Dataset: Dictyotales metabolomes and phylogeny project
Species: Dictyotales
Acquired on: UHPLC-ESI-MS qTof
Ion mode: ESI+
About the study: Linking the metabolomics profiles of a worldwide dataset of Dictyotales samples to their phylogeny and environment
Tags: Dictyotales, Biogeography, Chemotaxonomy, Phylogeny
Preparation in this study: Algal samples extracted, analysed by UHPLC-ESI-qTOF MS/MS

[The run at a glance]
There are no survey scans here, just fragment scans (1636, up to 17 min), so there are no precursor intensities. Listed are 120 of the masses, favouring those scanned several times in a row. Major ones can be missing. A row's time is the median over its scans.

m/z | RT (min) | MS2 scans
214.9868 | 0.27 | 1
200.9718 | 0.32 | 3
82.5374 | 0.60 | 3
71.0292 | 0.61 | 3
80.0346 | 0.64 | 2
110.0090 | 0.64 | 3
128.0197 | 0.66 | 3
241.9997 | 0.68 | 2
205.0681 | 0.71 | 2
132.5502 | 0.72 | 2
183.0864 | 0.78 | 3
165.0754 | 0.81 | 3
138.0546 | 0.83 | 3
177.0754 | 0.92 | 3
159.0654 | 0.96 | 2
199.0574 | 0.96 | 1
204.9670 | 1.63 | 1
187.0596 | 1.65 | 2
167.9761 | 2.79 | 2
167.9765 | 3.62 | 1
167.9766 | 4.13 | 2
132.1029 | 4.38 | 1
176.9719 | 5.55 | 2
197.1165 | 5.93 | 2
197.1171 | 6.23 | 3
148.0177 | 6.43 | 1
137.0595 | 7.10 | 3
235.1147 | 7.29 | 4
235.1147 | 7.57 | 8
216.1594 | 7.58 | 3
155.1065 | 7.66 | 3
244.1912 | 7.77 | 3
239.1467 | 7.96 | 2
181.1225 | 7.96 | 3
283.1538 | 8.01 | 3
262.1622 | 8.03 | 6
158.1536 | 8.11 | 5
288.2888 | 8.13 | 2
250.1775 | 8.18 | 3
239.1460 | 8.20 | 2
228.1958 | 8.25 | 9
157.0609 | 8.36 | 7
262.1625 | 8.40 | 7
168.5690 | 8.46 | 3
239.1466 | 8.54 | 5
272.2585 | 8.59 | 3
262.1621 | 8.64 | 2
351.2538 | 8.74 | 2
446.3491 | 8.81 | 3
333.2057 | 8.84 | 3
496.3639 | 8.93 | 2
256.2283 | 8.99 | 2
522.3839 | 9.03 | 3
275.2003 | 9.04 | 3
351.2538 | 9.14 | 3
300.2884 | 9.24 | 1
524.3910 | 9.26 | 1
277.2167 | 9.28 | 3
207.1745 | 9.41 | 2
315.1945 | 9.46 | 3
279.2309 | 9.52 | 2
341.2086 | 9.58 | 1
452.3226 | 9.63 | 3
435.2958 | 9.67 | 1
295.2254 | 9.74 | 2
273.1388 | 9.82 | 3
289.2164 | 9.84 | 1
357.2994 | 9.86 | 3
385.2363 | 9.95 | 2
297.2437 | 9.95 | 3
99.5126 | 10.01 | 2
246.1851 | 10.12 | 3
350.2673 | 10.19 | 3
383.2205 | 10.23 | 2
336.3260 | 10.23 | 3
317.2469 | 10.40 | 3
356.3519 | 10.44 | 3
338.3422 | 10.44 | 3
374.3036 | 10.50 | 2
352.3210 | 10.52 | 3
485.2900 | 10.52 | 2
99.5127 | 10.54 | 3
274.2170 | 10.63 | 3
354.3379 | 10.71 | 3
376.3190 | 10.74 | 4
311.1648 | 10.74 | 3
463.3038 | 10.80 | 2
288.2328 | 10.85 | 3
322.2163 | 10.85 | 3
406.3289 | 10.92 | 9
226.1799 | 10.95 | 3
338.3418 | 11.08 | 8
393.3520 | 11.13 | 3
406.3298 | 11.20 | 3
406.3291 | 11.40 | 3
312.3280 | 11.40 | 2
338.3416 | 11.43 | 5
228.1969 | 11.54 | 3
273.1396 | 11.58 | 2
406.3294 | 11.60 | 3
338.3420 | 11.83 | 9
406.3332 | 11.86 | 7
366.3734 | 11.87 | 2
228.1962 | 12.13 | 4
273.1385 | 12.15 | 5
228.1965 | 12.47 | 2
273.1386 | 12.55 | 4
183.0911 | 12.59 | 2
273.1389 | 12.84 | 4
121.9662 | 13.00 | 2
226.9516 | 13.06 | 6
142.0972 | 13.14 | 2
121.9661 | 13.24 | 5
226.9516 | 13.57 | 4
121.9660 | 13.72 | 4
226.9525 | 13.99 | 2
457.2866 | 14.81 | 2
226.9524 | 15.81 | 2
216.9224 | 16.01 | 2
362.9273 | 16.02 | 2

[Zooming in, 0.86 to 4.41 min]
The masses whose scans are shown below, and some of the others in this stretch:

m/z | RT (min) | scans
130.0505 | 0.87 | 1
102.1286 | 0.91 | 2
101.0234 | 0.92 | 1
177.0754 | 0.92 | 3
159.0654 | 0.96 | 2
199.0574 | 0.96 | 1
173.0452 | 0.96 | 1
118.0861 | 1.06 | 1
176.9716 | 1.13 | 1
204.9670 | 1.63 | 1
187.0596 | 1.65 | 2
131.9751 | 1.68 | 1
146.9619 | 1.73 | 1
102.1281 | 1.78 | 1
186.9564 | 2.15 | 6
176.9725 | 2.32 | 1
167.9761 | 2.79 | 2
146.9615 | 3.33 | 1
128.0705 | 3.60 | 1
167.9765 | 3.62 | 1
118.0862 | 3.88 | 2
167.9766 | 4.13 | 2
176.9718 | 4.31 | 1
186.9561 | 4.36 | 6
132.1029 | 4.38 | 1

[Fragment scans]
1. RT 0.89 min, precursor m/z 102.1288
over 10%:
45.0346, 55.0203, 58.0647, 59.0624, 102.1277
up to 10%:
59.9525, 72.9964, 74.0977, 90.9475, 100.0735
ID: Neutral losses: C2H4 to 74.0977. Fragments with one fitting formula: 58.0647 C3H8N+.

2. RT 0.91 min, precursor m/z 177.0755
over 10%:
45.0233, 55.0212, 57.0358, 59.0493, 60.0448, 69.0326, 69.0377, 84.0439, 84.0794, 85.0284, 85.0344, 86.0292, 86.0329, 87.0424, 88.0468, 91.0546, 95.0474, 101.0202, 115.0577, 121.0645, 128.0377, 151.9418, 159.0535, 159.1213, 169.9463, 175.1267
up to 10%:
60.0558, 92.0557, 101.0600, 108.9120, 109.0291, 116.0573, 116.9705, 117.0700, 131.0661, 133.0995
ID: Fragments with one fitting formula: 101.0600 C5H9O2+, 91.0546 C7H7+, 85.0284 C4H5O2+, 84.0439 C4H6NO+, 60.0448 C2H6NO+, 59.0493 C3H7O+. Possible markers: 91.0546 (benzyl or tropylium), 84.0439 (glutamate or glutamine fragment).

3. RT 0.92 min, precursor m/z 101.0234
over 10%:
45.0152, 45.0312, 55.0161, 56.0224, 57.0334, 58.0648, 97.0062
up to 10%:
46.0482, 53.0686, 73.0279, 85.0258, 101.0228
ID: Ion C4H5O3+, likely [M+H]+ of C4H4O3; structure open. Much of the strong signal is not assigned to this ion.

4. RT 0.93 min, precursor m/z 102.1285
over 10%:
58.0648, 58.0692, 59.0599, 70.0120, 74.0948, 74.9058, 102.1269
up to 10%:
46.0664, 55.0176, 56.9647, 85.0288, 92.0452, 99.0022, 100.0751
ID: Neutral losses: C4H8 to 46.0664. Fragments with one fitting formula: 58.0648 C3H8N+.

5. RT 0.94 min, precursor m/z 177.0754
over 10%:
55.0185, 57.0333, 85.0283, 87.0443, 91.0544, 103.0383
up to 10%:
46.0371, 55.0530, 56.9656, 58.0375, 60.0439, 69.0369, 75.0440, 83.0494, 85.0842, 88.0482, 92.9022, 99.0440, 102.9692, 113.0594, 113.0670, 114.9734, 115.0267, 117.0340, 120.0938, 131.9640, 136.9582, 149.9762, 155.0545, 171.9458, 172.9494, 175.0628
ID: Ion C7H13O5+, likely [M+H]+ of C7H12O5; structure open.
Fragment ions: 103.0383: C4H7O3+ (loss of C3H6O2); 87.0443: C4H7O2+ (loss of C3H6O3); 85.0283: C4H5O2+ (loss of C3H8O3); 83.0494: C5H7O+ (loss of C2H6O4); 57.0333: C3H5O+; 55.0185: C3H3O+

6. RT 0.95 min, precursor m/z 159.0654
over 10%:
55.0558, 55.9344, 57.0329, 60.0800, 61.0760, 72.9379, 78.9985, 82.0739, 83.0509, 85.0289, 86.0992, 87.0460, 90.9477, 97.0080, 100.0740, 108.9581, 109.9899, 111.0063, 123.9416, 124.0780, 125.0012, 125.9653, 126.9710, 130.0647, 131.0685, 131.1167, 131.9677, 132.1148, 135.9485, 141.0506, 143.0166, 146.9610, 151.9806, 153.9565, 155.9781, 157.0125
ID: Ion formula probably C7H11O4+. Much of the strong signal is not assigned to this ion.

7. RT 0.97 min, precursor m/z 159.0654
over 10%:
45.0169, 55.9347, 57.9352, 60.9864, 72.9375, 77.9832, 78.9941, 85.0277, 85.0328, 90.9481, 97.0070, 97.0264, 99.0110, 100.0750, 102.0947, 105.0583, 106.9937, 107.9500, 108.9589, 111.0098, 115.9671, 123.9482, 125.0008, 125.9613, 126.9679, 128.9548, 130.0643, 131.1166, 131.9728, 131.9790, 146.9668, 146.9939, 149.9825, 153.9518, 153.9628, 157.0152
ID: Fragments with one fitting formula: 130.0643 C9H8N+, 85.0277 C4H5O2+. Possible markers: 130.0643 (indole methylene).

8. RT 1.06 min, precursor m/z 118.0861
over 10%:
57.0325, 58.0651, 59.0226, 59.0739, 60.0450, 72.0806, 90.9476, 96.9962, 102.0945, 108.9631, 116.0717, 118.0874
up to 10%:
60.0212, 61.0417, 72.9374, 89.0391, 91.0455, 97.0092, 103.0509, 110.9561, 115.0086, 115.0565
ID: Composition C5H12NO2+; not identified further.
Fragment ions: 118.0874: C5H12NO2+ precursor; 72.0806: C4H10N+ (loss of CH2O2); 60.0450: C2H6NO+ (loss of C3H6O); 58.0651: C3H8N+ (loss of C2H4O2)

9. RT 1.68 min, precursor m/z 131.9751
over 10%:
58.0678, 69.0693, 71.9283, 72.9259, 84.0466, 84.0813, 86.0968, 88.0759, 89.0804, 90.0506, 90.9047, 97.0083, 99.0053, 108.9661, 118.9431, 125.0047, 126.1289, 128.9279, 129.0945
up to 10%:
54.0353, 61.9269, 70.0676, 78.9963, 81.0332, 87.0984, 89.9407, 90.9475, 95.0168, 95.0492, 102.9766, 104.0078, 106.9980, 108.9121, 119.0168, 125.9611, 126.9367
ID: Unknown.

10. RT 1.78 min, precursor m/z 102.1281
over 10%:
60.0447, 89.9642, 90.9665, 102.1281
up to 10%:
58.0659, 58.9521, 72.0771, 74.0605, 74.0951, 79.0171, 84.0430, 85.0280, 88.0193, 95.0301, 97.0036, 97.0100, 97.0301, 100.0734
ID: Ion formula probably C6H16N+. The call may need more than this one scan.

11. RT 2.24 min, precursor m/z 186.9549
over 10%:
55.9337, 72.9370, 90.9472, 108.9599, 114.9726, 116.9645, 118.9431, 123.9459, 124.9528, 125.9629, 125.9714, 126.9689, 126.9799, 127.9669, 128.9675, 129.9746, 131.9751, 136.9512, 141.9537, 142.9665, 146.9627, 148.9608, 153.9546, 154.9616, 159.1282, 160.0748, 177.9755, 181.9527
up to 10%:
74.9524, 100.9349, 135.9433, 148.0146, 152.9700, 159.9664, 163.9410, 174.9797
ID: Reads as inorganic or metal-containing ion.

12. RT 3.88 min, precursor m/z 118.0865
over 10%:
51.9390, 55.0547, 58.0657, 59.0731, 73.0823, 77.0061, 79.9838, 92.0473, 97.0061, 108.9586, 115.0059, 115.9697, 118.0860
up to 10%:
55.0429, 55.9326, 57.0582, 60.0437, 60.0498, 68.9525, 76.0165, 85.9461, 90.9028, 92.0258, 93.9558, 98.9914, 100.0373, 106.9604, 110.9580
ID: Composition C5H12NO2+; not identified further.
Fragment ions: 118.0860: C5H12NO2+ precursor; 60.0437: C2H6NO+ (loss of C3H6O); 58.0657: C3H8N+ (loss of C2H4O2); 55.0547: C4H7+ (loss of CH5NO2)

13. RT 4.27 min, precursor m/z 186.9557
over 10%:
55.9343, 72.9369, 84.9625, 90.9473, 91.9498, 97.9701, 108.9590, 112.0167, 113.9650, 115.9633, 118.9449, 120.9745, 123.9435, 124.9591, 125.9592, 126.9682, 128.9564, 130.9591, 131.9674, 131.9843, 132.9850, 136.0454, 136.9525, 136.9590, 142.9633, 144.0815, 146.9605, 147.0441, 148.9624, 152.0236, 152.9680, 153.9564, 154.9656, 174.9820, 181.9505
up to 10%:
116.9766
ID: Reads as inorganic or metal-containing ion.

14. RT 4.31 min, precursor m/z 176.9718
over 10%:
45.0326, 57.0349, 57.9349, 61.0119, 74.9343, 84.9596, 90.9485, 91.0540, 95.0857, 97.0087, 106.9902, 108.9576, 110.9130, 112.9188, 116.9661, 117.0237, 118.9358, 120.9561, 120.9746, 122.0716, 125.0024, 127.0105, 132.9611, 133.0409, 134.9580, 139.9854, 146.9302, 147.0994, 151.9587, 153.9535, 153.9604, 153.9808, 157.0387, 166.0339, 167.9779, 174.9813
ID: No annotation.

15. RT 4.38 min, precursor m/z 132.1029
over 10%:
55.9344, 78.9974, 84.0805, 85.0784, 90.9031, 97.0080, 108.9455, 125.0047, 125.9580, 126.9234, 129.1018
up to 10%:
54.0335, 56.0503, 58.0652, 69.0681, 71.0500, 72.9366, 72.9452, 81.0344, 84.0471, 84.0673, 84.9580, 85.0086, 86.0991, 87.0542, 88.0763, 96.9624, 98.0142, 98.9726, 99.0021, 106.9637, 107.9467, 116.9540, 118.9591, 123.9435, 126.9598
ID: Fragments with one fitting formula: 88.0763 C4H10NO+, 84.0805 C5H10N+, 58.0652 C3H8N+, 56.0503 C3H6N+.

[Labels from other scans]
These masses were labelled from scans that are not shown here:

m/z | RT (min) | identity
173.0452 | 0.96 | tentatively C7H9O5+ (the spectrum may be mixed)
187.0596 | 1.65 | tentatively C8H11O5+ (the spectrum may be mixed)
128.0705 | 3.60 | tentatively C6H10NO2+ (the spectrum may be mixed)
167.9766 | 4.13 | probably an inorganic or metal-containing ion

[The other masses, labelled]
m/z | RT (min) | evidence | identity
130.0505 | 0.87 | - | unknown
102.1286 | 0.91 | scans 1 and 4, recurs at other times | unknown (perhaps background, or a peak's tail)
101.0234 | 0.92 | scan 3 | probably C4H4O3 [M+H]+ (the spectrum may be mixed)
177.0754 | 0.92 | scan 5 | probably C7H12O5 [M+H]+
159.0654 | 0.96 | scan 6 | tentatively C7H11O4+ (the spectrum may be mixed)
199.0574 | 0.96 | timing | probably [M+Na]+ of the molecule that gives 177.0754 (C7H12O5)
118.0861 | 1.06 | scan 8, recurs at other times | C5H12NO2+ (perhaps background, or a peak's tail)
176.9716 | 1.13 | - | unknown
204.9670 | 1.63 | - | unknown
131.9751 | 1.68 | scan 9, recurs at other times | unknown (perhaps background, or a peak's tail)
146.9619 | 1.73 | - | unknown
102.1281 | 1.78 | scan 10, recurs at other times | tentatively C6H16N+ (perhaps background, or a peak's tail)
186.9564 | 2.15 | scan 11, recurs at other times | probably an inorganic or metal-containing ion (perhaps background, or a peak's tail)
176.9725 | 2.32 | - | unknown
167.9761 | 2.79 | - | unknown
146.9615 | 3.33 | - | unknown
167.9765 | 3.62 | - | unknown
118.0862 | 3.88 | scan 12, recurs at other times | C5H12NO2+ (perhaps background, or a peak's tail)
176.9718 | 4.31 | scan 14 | unknown
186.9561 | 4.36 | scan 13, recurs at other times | probably an inorganic or metal-containing ion (perhaps background, or a peak's tail)
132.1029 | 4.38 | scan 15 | unknown

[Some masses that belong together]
- At 0.92 min, 2 masses probably come from one molecule, C7H12O5: 177.0754 [M+H]+ and 199.0574 [M+Na]+.